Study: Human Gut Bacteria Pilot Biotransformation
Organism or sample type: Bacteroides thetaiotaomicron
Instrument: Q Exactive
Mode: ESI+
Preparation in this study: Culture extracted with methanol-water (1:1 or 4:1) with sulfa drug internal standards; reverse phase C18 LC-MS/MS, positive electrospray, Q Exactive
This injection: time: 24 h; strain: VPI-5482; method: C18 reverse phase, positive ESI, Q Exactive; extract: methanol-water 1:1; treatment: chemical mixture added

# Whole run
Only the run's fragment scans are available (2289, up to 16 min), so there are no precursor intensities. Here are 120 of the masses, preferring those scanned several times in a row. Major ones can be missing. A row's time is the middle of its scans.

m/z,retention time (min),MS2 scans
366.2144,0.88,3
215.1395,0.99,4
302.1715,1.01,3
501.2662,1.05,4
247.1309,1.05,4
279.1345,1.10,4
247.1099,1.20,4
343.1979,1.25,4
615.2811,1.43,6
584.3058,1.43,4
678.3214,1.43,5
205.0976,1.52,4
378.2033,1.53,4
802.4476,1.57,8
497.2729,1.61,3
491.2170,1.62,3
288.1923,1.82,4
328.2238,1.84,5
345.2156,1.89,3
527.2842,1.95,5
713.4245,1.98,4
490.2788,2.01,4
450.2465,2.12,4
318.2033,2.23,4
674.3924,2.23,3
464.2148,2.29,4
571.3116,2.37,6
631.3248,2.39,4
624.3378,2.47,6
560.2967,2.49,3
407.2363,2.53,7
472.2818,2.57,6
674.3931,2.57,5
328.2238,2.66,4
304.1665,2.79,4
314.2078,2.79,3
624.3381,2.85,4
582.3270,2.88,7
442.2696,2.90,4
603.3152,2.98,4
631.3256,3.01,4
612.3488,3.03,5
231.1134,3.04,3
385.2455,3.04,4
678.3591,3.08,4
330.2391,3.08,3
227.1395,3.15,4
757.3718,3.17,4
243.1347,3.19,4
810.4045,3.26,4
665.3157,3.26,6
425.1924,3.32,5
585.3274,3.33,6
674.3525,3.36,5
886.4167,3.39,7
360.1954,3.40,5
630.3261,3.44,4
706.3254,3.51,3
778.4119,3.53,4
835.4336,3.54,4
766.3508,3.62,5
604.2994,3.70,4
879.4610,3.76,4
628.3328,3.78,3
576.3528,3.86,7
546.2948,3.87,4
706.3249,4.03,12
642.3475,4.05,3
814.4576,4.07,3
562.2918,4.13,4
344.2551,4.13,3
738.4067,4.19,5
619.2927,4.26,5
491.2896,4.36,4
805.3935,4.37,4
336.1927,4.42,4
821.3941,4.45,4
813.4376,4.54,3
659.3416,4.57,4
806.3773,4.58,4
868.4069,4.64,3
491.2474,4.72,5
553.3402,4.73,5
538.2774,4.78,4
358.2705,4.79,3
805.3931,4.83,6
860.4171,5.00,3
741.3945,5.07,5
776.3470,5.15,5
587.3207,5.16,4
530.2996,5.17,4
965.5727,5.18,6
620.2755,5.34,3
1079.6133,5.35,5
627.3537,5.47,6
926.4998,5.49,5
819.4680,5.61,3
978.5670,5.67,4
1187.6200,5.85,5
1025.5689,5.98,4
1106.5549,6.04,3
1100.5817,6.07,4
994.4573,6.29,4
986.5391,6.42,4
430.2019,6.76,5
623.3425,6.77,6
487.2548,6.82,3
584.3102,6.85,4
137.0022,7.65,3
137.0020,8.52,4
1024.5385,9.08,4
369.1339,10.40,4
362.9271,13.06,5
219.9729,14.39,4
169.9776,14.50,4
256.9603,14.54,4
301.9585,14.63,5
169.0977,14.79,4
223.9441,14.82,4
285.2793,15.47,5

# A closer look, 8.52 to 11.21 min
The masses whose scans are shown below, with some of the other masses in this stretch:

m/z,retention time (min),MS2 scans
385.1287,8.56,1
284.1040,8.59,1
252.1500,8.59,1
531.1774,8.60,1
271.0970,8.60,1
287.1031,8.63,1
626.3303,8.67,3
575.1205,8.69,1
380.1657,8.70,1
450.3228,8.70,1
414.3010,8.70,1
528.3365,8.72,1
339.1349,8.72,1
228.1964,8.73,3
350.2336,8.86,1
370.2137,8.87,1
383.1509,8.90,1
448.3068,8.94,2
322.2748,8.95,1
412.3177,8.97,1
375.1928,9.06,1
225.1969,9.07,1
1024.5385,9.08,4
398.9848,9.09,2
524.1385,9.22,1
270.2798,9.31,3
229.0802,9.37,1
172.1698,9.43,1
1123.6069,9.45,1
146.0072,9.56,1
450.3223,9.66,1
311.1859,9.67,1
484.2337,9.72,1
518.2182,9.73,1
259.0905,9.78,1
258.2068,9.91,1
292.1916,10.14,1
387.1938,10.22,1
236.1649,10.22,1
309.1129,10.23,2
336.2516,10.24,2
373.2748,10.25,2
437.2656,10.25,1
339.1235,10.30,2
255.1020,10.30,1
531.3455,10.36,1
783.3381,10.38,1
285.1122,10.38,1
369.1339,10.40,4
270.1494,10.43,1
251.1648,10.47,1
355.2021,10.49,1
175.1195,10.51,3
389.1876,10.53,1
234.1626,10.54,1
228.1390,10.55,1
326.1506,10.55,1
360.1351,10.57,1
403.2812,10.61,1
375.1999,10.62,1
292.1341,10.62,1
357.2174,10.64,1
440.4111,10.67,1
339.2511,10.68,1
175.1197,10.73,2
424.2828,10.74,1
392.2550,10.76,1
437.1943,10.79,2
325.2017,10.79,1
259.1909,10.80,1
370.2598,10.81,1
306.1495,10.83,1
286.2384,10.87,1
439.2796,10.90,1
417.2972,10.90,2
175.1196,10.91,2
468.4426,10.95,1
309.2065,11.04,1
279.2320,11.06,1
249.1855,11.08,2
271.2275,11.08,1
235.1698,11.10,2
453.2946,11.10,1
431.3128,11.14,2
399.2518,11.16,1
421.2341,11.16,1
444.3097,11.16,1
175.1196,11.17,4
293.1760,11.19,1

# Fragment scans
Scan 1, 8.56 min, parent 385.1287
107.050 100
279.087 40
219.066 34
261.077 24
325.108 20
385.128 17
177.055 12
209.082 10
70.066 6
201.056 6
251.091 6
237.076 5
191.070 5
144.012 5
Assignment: Best ion formula, uncertain: C21H21O7+.
Peak assignments:
  385.128 precursor
  325.108 C19H17O5+ loss of C2H4O2
  279.087 C14H15O6+
  261.077 C14H13O5+
  251.091 C13H15O5+
  237.076 C12H13O5+
  219.066 C12H11O4+
  209.082 C11H13O4+
  201.056 C12H9O3+
  191.070 C11H11O3+
  177.055 C10H9O3+
  107.050 C7H7O+

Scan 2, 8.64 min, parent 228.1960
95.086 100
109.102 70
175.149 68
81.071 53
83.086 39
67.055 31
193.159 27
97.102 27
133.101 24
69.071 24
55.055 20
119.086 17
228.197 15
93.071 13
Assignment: The ion is C13H26NO2+. Likely class: Fatty Acyls.
Peak assignments:
  228.197 precursor
  193.159 C13H21O+ loss of H2O + NH3
  175.149 C13H19+ loss of 2 H2O + NH3
  133.101 C10H13+
  119.086 C9H11+
  109.102 C8H13+
  97.102 C7H13+
  95.086 C7H11+
  93.071 C7H9+
  83.086 C6H11+
  81.071 C6H9+
  69.071 C5H9+
  67.055 C5H7+
  55.055 C4H7+

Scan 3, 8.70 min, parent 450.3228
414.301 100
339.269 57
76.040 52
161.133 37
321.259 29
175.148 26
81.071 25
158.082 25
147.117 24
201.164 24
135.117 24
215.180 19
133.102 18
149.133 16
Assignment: Level 2: Glycoursodeoxycholic acid | C26H43NO5 | [M+H]+ | CC(CCC(=O)NCC(=O)O)C1CCC2C3C(O)CC4CC(O)CCC4(C)C3CCC12C Ambiguous: glycodeoxycholic acid (CC(CCC(=O)NCC(=O)O)C1CCC2C3CCC4CC(O)CCC4(C)C3CC(O)C12C) fits too.
Peak assignments:
  414.301 C26H40NO3+ loss of 2 H2O
  339.269 C24H35O+
  321.259 C24H33+
  215.180 C16H23+
  201.164 C15H21+
  175.148 C13H19+
  161.133 C12H17+
  158.082 C7H12NO3+
  149.133 C11H17+
  147.117 C11H15+
  135.117 C10H15+
  133.102 C10H13+
  81.071 C6H9+
  76.040 C2H6NO2+

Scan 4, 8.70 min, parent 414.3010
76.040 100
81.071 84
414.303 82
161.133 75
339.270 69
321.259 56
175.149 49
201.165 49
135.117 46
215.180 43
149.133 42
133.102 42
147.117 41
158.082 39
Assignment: Elutes with scan 3, and together they fit one molecule, C26H43NO5, as [M+H]+ there and [M+H-2H2O]+ here. That would make the ion C26H40NO3+.
Peak assignments:
  414.303 precursor
  339.270 C24H35O+ loss of C2H5NO2
  321.259 C24H33+ loss of C2H7NO3
  215.180 C16H23+
  201.165 C15H21+
  175.149 C13H19+
  161.133 C12H17+
  158.082 C7H12NO3+
  149.133 C11H17+
  147.117 C11H15+
  135.117 C10H15+
  133.102 C10H13+
  81.071 C6H9+
  76.040 C2H6NO2+

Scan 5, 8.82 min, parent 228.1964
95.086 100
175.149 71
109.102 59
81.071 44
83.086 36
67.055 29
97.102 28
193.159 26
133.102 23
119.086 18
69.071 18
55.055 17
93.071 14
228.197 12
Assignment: The ion is C13H26NO2+.
Peak assignments:
  228.197 precursor
  193.159 C13H21O+ loss of H2O + NH3
  175.149 C13H19+ loss of 2 H2O + NH3
  133.102 C10H13+
  119.086 C9H11+
  109.102 C8H13+
  97.102 C7H13+
  95.086 C7H11+
  93.071 C7H9+
  83.086 C6H11+
  81.071 C6H9+
  69.071 C5H9+
  67.055 C5H7+
  55.055 C4H7+

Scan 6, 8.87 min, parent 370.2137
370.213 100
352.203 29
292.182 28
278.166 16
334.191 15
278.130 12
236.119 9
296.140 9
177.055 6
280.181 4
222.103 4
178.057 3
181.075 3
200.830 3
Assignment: Likely formula C21H27N3O3 ([M+H]+, ion C21H28N3O3+).
Peak assignments:
  370.213 precursor
  352.203 C21H26N3O2+ loss of H2O
  296.140 C17H18N3O2+ loss of C4H10O
  292.182 C19H22N3+ loss of C2H6O3
  280.181 C18H22N3+ loss of C3H6O3
  278.166 C18H20N3+ loss of C3H8O3
  236.119 C15H14N3+
  222.103 C14H12N3+
  181.075 C9H11NO3+•
  177.055 C10H9O3+

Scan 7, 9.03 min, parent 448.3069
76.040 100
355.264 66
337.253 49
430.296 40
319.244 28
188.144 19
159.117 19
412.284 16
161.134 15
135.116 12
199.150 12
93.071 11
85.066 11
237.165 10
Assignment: The ion is C26H42NO5+.
Peak assignments:
  430.296 C26H40NO4+ loss of H2O
  355.264 C24H35O2+ loss of C2H7NO3
  337.253 C24H33O+
  319.244 C24H31+
  237.165 C18H21+
  199.150 C15H19+
  188.144 C13H18N+
  161.134 C12H17+
  159.117 C12H15+
  93.071 C7H9+
  85.066 C5H9O+
  76.040 C2H6NO2+

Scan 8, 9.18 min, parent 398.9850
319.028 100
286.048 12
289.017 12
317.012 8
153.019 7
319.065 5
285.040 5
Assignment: Likely formula C15H10O9S2 ([M+H]+, ion C15H11O9S2+).
Candidates for C15H10O9S2 [M+H]+, with the chance of each:
  O=c1cc(-c2ccc(O)c(O)c2SS(=O)(=O)O)oc2cc(O)cc(O)c12 (in silico), p=0.13
  not listed, p=0.87
Peak assignments:
  319.028 C15H11O6S+ loss of SO3
  317.012 C15H9O6S+ loss of H2O3S
  289.017 C14H9O5S+
  286.048 C15H10O6+•
  285.040 C15H9O6+
  153.019 C7H5O4+

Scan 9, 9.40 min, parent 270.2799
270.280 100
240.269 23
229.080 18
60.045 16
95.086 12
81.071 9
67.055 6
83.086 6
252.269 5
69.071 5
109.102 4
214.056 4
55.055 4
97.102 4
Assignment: The ion is C17H36NO+.
Candidates for C17H35NO [M+H]+, with the chance of each:
  2-aminoheptadec-3-en-1-ol, CCCCCCCCCCCCCC=CC(N)CO, p=0.26
  not listed, p=0.74
Peak assignments:
  270.280 precursor
  252.269 C17H34N+ loss of H2O
  240.269 C16H34N+ loss of CH2O
  109.102 C8H13+
  97.102 C7H13+
  95.086 C7H11+
  83.086 C6H11+
  81.071 C6H9+
  69.071 C5H9+
  67.055 C5H7+
  60.045 C2H6NO+
  55.055 C4H7+

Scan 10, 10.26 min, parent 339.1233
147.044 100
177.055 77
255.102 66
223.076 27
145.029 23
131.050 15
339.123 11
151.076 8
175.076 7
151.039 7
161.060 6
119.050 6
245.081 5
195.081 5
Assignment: [M+H]+, C20H18O5, COc1cc(C=CC(=O)CC(=O)C=Cc2ccc(O)cc2)ccc1O, Demethoxycurcumin [level 2].
Peak assignments:
  339.123 precursor
  255.102 C16H15O3+ loss of C4H4O2
  223.076 C15H11O2+
  195.081 C14H11O+
  177.055 C10H9O3+ feruloyl acylium
  175.076 C11H11O2+
  161.060 C10H9O2+ from *CC(=O)C=Cc1ccc(O)cc1
  151.076 C9H11O2+
  151.039 C8H7O3+
  147.044 C9H7O2+ coumaroyl acylium
  145.029 C9H5O2+
  131.050 C9H7O+
  119.050 C8H7O+ from *C=Cc1ccc(O)cc1

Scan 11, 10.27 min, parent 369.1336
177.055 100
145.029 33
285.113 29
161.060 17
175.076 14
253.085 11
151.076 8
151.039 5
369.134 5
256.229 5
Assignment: Putatively curcumin (C21H20O6, [M+H]+): COc1cc(C=CC(=O)CC(=O)C=Cc2ccc(O)c(OC)c2)ccc1O Ambiguous: COc1cc(C=CC(=O)C=C(O)C=Cc2ccc(O)c(OC)c2)ccc1O fits too.
Peak assignments:
  369.134 precursor
  285.113 C17H17O4+ loss of C4H4O2
  177.055 C10H9O3+
  175.076 C11H11O2+
  161.060 C10H9O2+
  151.076 C9H11O2+
  151.039 C8H7O3+
  145.029 C9H5O2+

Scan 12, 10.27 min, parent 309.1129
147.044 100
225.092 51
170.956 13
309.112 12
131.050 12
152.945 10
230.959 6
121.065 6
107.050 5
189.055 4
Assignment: Bisdemethoxycurcumin, C19H16O4, [M+H]+, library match (level 2). SMILES O=C(C=Cc1ccc(O)cc1)CC(=O)C=Cc1ccc(O)cc1.
Peak assignments:
  309.112 precursor
  225.092 C15H13O2+ loss of C4H4O2
  189.055 C11H9O3+ from *C(=O)CC(=O)C=Cc1ccc(O)cc1
  147.044 C9H7O2+ coumaroyl acylium
  131.050 C9H7O+
  121.065 C8H9O+ from *C=Cc1ccc(O)cc1
  107.050 C7H7O+

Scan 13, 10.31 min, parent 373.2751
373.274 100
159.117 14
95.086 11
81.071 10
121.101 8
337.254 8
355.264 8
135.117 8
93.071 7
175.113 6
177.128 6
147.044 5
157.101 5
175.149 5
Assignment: The ion is C24H37O3+.
Peak assignments:
  373.274 precursor
  355.264 C24H35O2+ loss of H2O
  337.254 C24H33O+ loss of 2 H2O
  177.128 C12H17O+
  175.149 C13H19+
  175.113 C12H15O+
  159.117 C12H15+
  157.101 C12H13+
  147.044 C9H7O2+
  135.117 C10H15+
  121.101 C9H13+
  95.086 C7H11+
  93.071 C7H9+
  81.071 C6H9+

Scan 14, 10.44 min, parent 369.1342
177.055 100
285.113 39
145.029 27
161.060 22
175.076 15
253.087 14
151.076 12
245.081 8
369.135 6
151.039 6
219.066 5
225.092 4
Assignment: [M+H]+ of curcumin (C21H20O6); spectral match. COc1cc(C=CC(=O)CC(=O)C=Cc2ccc(O)c(OC)c2)ccc1O Ambiguous: COc1cc(C=CC(=O)C=C(O)C=Cc2ccc(O)c(OC)c2)ccc1O fits too.
Peak assignments:
  369.135 precursor
  285.113 C17H17O4+ loss of C4H4O2
  253.087 C16H13O3+
  245.081 C14H13O4+
  225.092 C15H13O2+
  219.066 C12H11O4+
  177.055 C10H9O3+
  175.076 C11H11O2+
  161.060 C10H9O2+
  151.076 C9H11O2+
  151.039 C8H7O3+
  145.029 C9H5O2+

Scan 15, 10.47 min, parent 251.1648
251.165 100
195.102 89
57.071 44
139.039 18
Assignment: Likely 3,5-Di-Tert-Butyl-4-Hydroxybenzoic Acid, CC(C)(C)c1cc(C(=O)O)cc(C(C)(C)C)c1O (C15H22O3, [M+H]+).
Candidates for C15H22O3 [M+H]+, with the chance of each:
  3,5-Di-Tert-Butyl-4-Hydroxybenzoic Acid, CC(C)(C)c1cc(C(=O)O)cc(C(C)(C)C)c1O, p=0.71
  not listed, p=0.29
Peak assignments:
  251.165 precursor
  195.102 C11H15O3+ from *c1cc(C(=O)O)cc(C(C)(C)C)c1O
  139.039 C7H7O3+
  57.071 C4H9+ from *C(C)(C)C

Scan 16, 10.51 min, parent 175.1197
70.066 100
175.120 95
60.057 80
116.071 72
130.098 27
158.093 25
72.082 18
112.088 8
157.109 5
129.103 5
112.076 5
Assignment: Neutral formula C6H14N4O2 ([M+H]+); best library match Arginine, SMILES N=C(N)NCCCC(N)C(=O)O.
Peak assignments:
  175.120 precursor
  158.093 C6H12N3O2+ loss of NH3
  157.109 C6H13N4O+ loss of H2O
  130.098 C5H12N3O+ loss of CH3NO
  116.071 C5H10NO2+ from *CCCC(N)C(=O)O
  112.088 C5H10N3+ loss of CH5NO2
  72.082 C4H10N+
  70.066 C4H8N+

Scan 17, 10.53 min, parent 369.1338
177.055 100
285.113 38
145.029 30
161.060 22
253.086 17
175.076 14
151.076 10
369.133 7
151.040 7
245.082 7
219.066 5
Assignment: curcumin, C21H20O6, [M+H]+, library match (level 2). SMILES COc1cc(C=CC(=O)CC(=O)C=Cc2ccc(O)c(OC)c2)ccc1O Ambiguous: COc1cc(C=CC(=O)C=C(O)C=Cc2ccc(O)c(OC)c2)ccc1O fits too.
Peak assignments:
  369.133 precursor
  285.113 C17H17O4+ loss of C4H4O2
  253.086 C16H13O3+
  245.082 C14H13O4+
  219.066 C12H11O4+
  177.055 C10H9O3+
  175.076 C11H11O2+
  161.060 C10H9O2+
  151.076 C9H11O2+
  151.040 C8H7O3+
  145.029 C9H5O2+

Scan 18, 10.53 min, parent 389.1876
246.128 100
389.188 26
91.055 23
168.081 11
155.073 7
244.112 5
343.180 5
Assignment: Likely formula C24H24N2O3 ([M+H]+, ion C24H25N2O3+).
Peak assignments:
  389.188 precursor
  343.180 C23H23N2O+ loss of CH2O2
  246.128 C18H16N+
  168.081 C12H10N+
  91.055 C7H7+

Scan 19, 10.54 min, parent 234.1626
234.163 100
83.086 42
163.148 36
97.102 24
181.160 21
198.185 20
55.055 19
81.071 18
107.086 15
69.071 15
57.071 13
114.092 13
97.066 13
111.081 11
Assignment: [M+H]+ of C12H24ClNO; a weak lead is 12-chlorododecanamide, NC(=O)CCCCCCCCCCCCl or something close to it.
Peak assignments:
  234.163 precursor
  114.092 C6H12NO+
  111.081 C7H11O+
  107.086 C8H11+
  97.102 C7H13+
  97.066 C6H9O+
  83.086 C6H11+
  81.071 C6H9+
  69.071 C5H9+
  57.071 C4H9+
  55.055 C4H7+

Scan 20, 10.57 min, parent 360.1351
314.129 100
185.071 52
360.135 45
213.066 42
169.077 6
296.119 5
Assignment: Likely O=C(NC(Cc1ccccc1)C(=O)O)c1nccc2c1[nH]c1ccccc12 (C21H17N3O3, [M+H]+).
Candidates for C21H17N3O3 [M+H]+, with the chance of each:
  O=C(NC(Cc1ccccc1)C(=O)O)c1nccc2c1[nH]c1ccccc12, p=0.74
  not listed, p=0.26
Peak assignments:
  360.135 precursor
  314.129 C20H16N3O+ loss of CH2O2
  296.119 C20H14N3+ loss of CH2O2 + H2O
  213.066 C12H9N2O2+
  185.071 C11H9N2O+
  169.077 C11H9N2+ from *c1nccc2c1[nH]c1ccccc12

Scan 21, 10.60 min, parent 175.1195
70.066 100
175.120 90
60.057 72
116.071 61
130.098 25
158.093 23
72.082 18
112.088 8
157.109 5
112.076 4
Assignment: Level 2: Arginine | C6H14N4O2 | [M+H]+ | N=C(N)NCCCC(N)C(=O)O.
Peak assignments:
  175.120 precursor
  158.093 C6H12N3O2+ loss of NH3
  157.109 C6H13N4O+ loss of H2O
  130.098 C5H12N3O+ loss of CH3NO
  116.071 C5H10NO2+ from *CCCC(N)C(=O)O
  112.088 C5H10N3+ loss of CH5NO2
  72.082 C4H10N+
  70.066 C4H8N+

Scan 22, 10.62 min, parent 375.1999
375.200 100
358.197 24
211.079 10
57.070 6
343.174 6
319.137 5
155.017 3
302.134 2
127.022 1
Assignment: Likely formula C22H30O3S ([M+H]+, ion C22H31O3S+).
Candidates for C22H30O3S [M+H]+, with the chance of each:
  Cc1cc(O)c(C(C)(C)C)cc1S(=O)c1cc(C(C)(C)C)c(O)cc1C, p=0.36
  Cc1cc(S(=O)c2cc(C)c(O)c(C(C)(C)C)c2)cc(C(C)(C)C)c1O, p=0.18
  not listed, p=0.46
Peak assignments:
  375.200 precursor
  358.197 C22H30O2S+•
  343.174 C21H27O2S+ loss of CH4O
  319.137 C18H23O3S+ loss of C4H8
  211.079 C11H15O2S+
  155.017 C7H7O2S+
  127.022 C6H7OS+
  57.070 C4H9+

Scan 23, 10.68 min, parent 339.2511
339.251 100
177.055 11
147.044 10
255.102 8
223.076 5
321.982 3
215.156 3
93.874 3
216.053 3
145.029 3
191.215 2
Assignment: Best ion formula, uncertain: C18H36NaO4+.

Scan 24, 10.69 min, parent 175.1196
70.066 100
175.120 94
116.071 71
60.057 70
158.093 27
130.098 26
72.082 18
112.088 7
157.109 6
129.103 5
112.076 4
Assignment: [M+H]+, C6H14N4O2, N=C(N)NCCCC(N)C(=O)O, Arginine [level 2].
Peak assignments:
  175.120 precursor
  158.093 C6H12N3O2+ loss of NH3
  157.109 C6H13N4O+ loss of H2O
  130.098 C5H12N3O+ loss of CH3NO
  116.071 C5H10NO2+ from *CCCC(N)C(=O)O
  112.088 C5H10N3+ loss of CH5NO2
  72.082 C4H10N+
  70.066 C4H8N+

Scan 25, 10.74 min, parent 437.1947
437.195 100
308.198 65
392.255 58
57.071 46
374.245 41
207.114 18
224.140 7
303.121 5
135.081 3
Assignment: Best ion formula, uncertain: C24H30NaO6+. A better scan would help confirm this.

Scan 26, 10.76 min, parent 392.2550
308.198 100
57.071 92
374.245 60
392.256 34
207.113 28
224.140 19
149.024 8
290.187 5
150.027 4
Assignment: Best ion formula, uncertain: C21H34N3O4+.
Peak assignments:
  392.256 precursor
  374.245 C21H32N3O3+ loss of H2O
  308.198 C16H26N3O3+ loss of C5H8O
  290.187 C16H24N3O2+
  224.140 C11H18N3O2+
  207.113 C11H15N2O2+
  149.024 C8H5O3+
  57.071 C4H9+

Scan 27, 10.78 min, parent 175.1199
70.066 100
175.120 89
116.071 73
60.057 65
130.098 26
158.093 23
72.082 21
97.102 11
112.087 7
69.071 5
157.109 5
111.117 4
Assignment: Arginine, C6H14N4O2, [M+H]+, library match (level 2). SMILES N=C(N)NCCCC(N)C(=O)O.
Peak assignments:
  175.120 precursor
  158.093 C6H12N3O2+ loss of NH3
  157.109 C6H13N4O+ loss of H2O
  130.098 C5H12N3O+ loss of CH3NO
  116.071 C5H10NO2+ from *CCCC(N)C(=O)O
  112.087 C5H10N3+ loss of CH5NO2
  72.082 C4H10N+
  70.066 C4H8N+

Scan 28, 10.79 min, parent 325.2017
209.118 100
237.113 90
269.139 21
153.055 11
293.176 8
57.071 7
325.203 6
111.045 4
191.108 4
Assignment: Likely formula C18H28O5 ([M+H]+, ion C18H29O5+).
Peak assignments:
  325.203 precursor
  293.176 C17H25O4+ loss of CH4O
  269.139 C14H21O5+ loss of C4H8
  237.113 C13H17O4+ loss of C5H12O
  209.118 C12H17O3+
  191.108 C12H15O2+
  153.055 C8H9O3+
  111.045 C6H7O2+
  57.071 C4H9+

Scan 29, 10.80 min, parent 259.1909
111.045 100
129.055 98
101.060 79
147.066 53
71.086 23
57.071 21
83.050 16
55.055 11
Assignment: [M+H]+ of C14H26O4; probably Mono(2-ethylhexyl) adipate, CCCCC(CC)COC(=O)CCCCC(=O)O or a near isomer. Likely class: Fatty Acyls.
Candidates for C14H26O4 [M+H]+, with the chance of each:
  Mono(2-ethylhexyl) adipate, CCCCC(CC)COC(=O)CCCCC(=O)O, p=0.40
  Diisobutyl adipate, CC(C)COC(=O)CCCCC(=O)OCC(C)C, p=0.04
  not listed, p=0.56
Peak assignments:
  147.066 C6H11O4+
  129.055 C6H9O3+
  111.045 C6H7O2+
  101.060 C5H9O2+
  83.050 C5H7O+
  71.086 C5H11+
  57.071 C4H9+
  55.055 C4H7+

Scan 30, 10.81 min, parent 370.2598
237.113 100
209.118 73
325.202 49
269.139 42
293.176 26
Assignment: Best ion formula, uncertain: C20H36NO5+.
Peak assignments:
  325.202 C18H29O5+ loss of C2H7N
  293.176 C17H25O4+
  269.139 C14H21O5+
  209.118 C12H17O3+

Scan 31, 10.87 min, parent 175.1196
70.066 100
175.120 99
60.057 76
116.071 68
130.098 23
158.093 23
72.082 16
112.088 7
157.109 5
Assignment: Level 2: Arginine | C6H14N4O2 | [M+H]+ | N=C(N)NCCCC(N)C(=O)O.
Peak assignments:
  175.120 precursor
  158.093 C6H12N3O2+ loss of NH3
  157.109 C6H13N4O+ loss of H2O
  130.098 C5H12N3O+ loss of CH3NO
  116.071 C5H10NO2+ from *CCCC(N)C(=O)O
  112.088 C5H10N3+ loss of CH5NO2
  72.082 C4H10N+
  70.066 C4H8N+

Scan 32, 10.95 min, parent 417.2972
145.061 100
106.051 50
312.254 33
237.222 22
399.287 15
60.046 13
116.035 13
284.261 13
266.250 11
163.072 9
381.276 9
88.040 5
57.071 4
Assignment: Likely formula C21H40N2O6 ([M+H]+, ion C21H41N2O6+). Likely class: Carboxylic acids and derivatives.
Candidates for C21H40N2O6 [M+H]+, with the chance of each:
  CCCCCCCCCCCCCC(O)CC(=O)NCC(=O)NC(CO)C(=O)O (in silico), p=0.15
  CC(C)CCCCCCCCCCC(O)CC(=O)NCC(=O)NC(CO)C(=O)O (in silico), p=0.06
  not listed, p=0.79
Peak assignments:
  399.287 C21H39N2O5+ loss of H2O
  381.276 C21H37N2O4+ loss of 2 H2O
  312.254 C18H34NO3+
  266.250 C17H32NO+
  237.222 C16H29O+
  163.072 C5H11N2O4+
  145.061 C5H9N2O3+
  116.035 C4H6NO3+
  106.051 C3H8NO3+
  88.040 C3H6NO2+
  60.046 C2H6NO+
  57.071 C4H9+

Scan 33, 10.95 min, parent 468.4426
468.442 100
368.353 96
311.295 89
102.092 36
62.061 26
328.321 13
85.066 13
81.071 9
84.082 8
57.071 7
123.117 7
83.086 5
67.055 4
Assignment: [M+H]+ of C29H57NO3; probably CCCCCCCCCCCCCCCCCC(=O)OCCN1C(C)(C)CC(O)CC1(C)C or a near isomer. Likely class: Fatty Acyls.
Peak assignments:
  468.442 precursor
  368.353 C23H46NO2+
  328.321 C20H42NO2+
  311.295 C20H39O2+
  123.117 C9H15+
  102.092 C5H12NO+
  85.066 C5H9O+
  84.082 C5H10N+
  83.086 C6H11+
  81.071 C6H9+
  67.055 C5H7+
  62.061 C2H8NO+
  57.071 C4H9+

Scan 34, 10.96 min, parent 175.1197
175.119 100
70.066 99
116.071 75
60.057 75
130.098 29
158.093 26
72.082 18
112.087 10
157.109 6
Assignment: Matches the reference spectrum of Arginine. Formula C6H14N4O2, ion [M+H]+, structure N=C(N)NCCCC(N)C(=O)O.
Peak assignments:
  175.119 precursor
  158.093 C6H12N3O2+ loss of NH3
  157.109 C6H13N4O+ loss of H2O
  130.098 C5H12N3O+ loss of CH3NO
  116.071 C5H10NO2+ from *CCCC(N)C(=O)O
  112.087 C5H10N3+ loss of CH5NO2
  72.082 C4H10N+
  70.066 C4H8N+

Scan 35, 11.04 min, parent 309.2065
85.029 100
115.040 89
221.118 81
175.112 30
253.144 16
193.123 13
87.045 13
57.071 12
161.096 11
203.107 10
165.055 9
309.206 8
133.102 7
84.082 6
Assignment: Likely formula C18H28O4 ([M+H]+, ion C18H29O4+).
Peak assignments:
  309.206 precursor
  253.144 C14H21O4+ loss of C4H8
  221.118 C13H17O3+ loss of C5H12O
  193.123 C12H17O2+
  175.112 C12H15O+
  165.055 C9H9O3+
  161.096 C11H13O+
  133.102 C10H13+
  115.040 C5H7O3+
  87.045 C4H7O2+
  85.029 C4H5O2+
  57.071 C4H9+

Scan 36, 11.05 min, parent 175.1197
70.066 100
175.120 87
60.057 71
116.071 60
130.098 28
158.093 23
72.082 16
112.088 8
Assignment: Putatively Arginine (C6H14N4O2, [M+H]+): N=C(N)NCCCC(N)C(=O)O.
Peak assignments:
  175.120 precursor
  158.093 C6H12N3O2+ loss of NH3
  130.098 C5H12N3O+ loss of CH3NO
  116.071 C5H10NO2+ from *CCCC(N)C(=O)O
  112.088 C5H10N3+ loss of CH5NO2
  72.082 C4H10N+
  70.066 C4H8N+

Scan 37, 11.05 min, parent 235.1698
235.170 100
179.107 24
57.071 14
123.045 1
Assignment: Likely 3,5-Ditert-butyl-4-hydroxybenzaldehyde, CC(C)(C)c1cc(C=O)cc(C(C)(C)C)c1O (C15H22O2, [M+H]+).
Candidates for C15H22O2 [M+H]+, with the chance of each:
  3,5-Ditert-butyl-4-hydroxybenzaldehyde, CC(C)(C)c1cc(C=O)cc(C(C)(C)C)c1O, p=0.88
  3,5-Di-tert-butylsalicylaldehyde, CC(C)(C)c1cc(C=O)c(O)c(C(C)(C)C)c1, p=0.06
  not listed, p=0.06
Peak assignments:
  235.170 precursor
  179.107 C11H15O2+ from *c1cc(C=O)cc(C(C)(C)C)c1O
  123.045 C7H7O2+
  57.071 C4H9+ from *C(C)(C)C

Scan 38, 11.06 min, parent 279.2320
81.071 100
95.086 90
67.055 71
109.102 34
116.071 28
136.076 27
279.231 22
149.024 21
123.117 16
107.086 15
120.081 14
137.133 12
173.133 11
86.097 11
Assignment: Fragments with one fitting formula: 137.133 C10H17+, 123.117 C9H15+, 109.102 C8H13+, 107.086 C8H11+, 95.086 C7H11+, 86.097 C5H12N+, 81.071 C6H9+, 67.055 C5H7+.

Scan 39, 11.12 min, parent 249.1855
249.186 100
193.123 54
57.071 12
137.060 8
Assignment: Likely 3',5'-Bis(tert-butyl)-4'-hydroxyacetophenone, CC(=O)c1cc(C(C)(C)C)c(O)c(C(C)(C)C)c1 (C16H24O2, [M+H]+).
Candidates for C16H24O2 [M+H]+, with the chance of each:
  3',5'-Bis(tert-butyl)-4'-hydroxyacetophenone, CC(=O)c1cc(C(C)(C)C)c(O)c(C(C)(C)C)c1, p=0.76
  1-(3,5-ditert-butyl-2-hydroxyphenyl)ethanone, CC(=O)c1cc(C(C)(C)C)cc(C(C)(C)C)c1O, p=0.03
  7-tert-butyl-2,2,8-trimethyl-3,4-dihydrochromen-6-ol, Cc1c2c(cc(O)c1C(C)(C)C)CCC(C)(C)O2, p=0.03
  not listed, p=0.18
Peak assignments:
  249.186 precursor
  193.123 C12H17O2+ from *c1cc(C(C)=O)cc(C(C)(C)C)c1O
  137.060 C8H9O2+
  57.071 C4H9+ from *C(C)(C)C

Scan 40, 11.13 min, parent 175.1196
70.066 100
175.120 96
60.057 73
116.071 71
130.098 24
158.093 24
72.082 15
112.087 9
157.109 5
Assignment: Arginine, C6H14N4O2, [M+H]+, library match (level 2). SMILES N=C(N)NCCCC(N)C(=O)O.
Peak assignments:
  175.120 precursor
  158.093 C6H12N3O2+ loss of NH3
  157.109 C6H13N4O+ loss of H2O
  130.098 C5H12N3O+ loss of CH3NO
  116.071 C5H10NO2+ from *CCCC(N)C(=O)O
  112.087 C5H10N3+ loss of CH5NO2
  72.082 C4H10N+
  70.066 C4H8N+

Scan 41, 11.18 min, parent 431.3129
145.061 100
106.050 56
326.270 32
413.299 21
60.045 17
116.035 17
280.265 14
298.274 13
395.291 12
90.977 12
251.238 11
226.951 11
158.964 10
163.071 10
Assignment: Likely formula C22H42N2O6 ([M+H]+, ion C22H43N2O6+).
Peak assignments:
  395.291 C22H39N2O4+ loss of 2 H2O
  326.270 C19H36NO3+
  298.274 C18H36NO2+
  280.265 C18H34NO+
  251.238 C17H31O+
  145.061 C5H9N2O3+
  116.035 C4H6NO3+
  106.050 C3H8NO3+
  60.045 C2H6NO+

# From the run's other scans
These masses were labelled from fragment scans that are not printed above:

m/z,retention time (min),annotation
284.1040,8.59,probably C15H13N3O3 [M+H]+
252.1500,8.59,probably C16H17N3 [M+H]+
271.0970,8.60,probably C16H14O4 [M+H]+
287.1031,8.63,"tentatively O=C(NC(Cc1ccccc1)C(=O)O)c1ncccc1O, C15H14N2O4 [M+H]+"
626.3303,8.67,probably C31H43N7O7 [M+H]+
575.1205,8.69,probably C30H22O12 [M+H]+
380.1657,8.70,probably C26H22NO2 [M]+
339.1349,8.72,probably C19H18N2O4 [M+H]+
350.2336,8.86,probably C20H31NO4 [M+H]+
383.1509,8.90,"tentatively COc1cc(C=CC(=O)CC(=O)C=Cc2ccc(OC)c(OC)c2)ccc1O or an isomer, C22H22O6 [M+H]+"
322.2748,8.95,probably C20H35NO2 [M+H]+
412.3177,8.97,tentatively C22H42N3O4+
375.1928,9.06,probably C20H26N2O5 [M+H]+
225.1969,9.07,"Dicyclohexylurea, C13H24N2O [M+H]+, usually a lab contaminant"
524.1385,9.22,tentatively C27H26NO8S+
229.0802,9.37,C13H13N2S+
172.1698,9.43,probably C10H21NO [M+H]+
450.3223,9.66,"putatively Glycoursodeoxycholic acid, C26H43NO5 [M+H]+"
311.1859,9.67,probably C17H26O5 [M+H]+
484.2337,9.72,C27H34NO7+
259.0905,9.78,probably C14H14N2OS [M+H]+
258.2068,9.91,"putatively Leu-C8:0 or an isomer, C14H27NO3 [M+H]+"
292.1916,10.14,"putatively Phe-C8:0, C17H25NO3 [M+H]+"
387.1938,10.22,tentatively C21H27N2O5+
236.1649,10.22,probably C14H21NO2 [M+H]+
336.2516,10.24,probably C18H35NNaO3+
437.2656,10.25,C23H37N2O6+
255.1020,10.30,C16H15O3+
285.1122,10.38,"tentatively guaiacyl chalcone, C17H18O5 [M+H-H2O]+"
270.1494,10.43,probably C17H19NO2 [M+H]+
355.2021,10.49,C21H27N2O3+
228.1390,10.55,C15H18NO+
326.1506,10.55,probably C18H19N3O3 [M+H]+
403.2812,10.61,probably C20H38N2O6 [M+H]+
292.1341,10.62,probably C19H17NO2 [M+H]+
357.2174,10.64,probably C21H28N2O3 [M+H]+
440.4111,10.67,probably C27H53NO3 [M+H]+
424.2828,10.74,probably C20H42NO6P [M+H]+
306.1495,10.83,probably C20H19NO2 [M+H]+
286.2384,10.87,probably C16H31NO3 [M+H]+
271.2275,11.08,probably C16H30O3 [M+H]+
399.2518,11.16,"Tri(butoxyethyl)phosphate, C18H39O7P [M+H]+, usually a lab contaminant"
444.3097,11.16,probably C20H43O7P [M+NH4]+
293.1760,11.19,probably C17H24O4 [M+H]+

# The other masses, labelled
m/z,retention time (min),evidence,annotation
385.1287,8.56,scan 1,tentatively C21H21O7+
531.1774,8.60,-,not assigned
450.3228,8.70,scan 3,"putatively Glycoursodeoxycholic acid or an isomer, C26H43NO5 [M+H]+"
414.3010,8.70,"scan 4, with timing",probably [M+H-2H2O]+ of the molecule that gives 450.3228 (putatively Glycoursodeoxycholic acid or an isomer)
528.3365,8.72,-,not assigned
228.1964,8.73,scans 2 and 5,C13H26NO2+
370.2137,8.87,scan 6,probably C21H27N3O3 [M+H]+
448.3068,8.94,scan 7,C26H42NO5+
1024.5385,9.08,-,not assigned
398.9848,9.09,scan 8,probably C15H10O9S2 [M+H]+
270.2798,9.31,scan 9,C17H36NO+
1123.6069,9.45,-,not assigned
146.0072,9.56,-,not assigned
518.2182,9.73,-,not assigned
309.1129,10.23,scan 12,"putatively Bisdemethoxycurcumin, C19H16O4 [M+H]+"
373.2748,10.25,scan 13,C24H37O3+
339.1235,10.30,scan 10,"putatively Demethoxycurcumin, C20H18O5 [M+H]+"
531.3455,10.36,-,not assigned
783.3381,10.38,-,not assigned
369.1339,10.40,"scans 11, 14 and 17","putatively curcumin or an isomer, C21H20O6 [M+H]+"
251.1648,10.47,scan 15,"likely 3,5-Di-Tert-Butyl-4-Hydroxybenzoic Acid, C15H22O3 [M+H]+, usually a lab contaminant"
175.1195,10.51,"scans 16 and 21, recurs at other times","putatively Arginine, C6H14N4O2 [M+H]+ (perhaps background, or a peak's tail)"
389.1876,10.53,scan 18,probably C24H24N2O3 [M+H]+
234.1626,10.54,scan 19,"tentatively 12-chlorododecanamide or an isomer, C12H24ClNO [M+H]+"
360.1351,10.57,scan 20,"likely O=C(NC(Cc1ccccc1)C(=O)O)c1nccc2c1[nH]c1ccccc12, C21H17N3O3 [M+H]+"
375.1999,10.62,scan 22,probably C22H30O3S [M+H]+
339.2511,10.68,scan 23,tentatively C18H36NaO4+
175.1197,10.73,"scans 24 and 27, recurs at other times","putatively Arginine, C6H14N4O2 [M+H]+ (perhaps background, or a peak's tail)"
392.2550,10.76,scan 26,tentatively C21H34N3O4+
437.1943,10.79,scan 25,tentatively C24H30NaO6+
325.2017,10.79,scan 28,probably C18H28O5 [M+H]+
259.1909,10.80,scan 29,"likely Mono(2-ethylhexyl) adipate or an isomer, C14H26O4 [M+H]+, usually a lab contaminant"
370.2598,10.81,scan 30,tentatively C20H36NO5+
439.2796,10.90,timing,probably [M+Na]+ of the molecule that gives 417.2972 (C21H40N2O6)
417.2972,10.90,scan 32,probably C21H40N2O6 [M+H]+
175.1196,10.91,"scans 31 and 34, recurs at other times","putatively Arginine, C6H14N4O2 [M+H]+ (perhaps background, or a peak's tail)"
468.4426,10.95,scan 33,"likely CCCCCCCCCCCCCCCCCC(=O)OCCN1C(C)(C)CC(O)CC1(C)C or an isomer, C29H57NO3 [M+H]+, usually a lab contaminant"
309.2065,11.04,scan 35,probably C18H28O4 [M+H]+
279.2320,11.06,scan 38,not assigned
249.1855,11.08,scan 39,"likely 3',5'-Bis(tert-butyl)-4'-hydroxyacetophenone, C16H24O2 [M+H]+, usually a lab contaminant"
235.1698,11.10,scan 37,"likely 3,5-Ditert-butyl-4-hydroxybenzaldehyde, C15H22O2 [M+H]+, usually a lab contaminant"
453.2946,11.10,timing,probably [M+Na]+ of the molecule that gives 431.3128 (C22H42N2O6)
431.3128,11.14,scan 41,probably C22H42N2O6 [M+H]+
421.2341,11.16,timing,"probably [M+Na]+ of the molecule that gives 399.2518 (Tri(butoxyethyl)phosphate), usually a lab contaminant"
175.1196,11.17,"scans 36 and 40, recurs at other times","putatively Arginine, C6H14N4O2 [M+H]+ (perhaps background, or a peak's tail)"

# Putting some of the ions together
- At 8.70 min, 2 masses probably come from one molecule, putatively Glycoursodeoxycholic acid or an isomer (C26H43NO5): 450.3228 [M+H]+ and 414.3010 [M+H-2H2O]+.
- At 10.90 min, 2 masses probably come from one molecule, C21H40N2O6: 417.2972 [M+H]+ and 439.2796 [M+Na]+.
- At 11.14 min, 2 masses probably come from one molecule, C22H42N2O6: 431.3128 [M+H]+ and 453.2946 [M+Na]+.
- At 11.16 min, 2 masses probably come from one molecule, Tri(butoxyethyl)phosphate (C18H39O7P), usually a lab contaminant: 399.2518 [M+H]+ and 421.2341 [M+Na]+.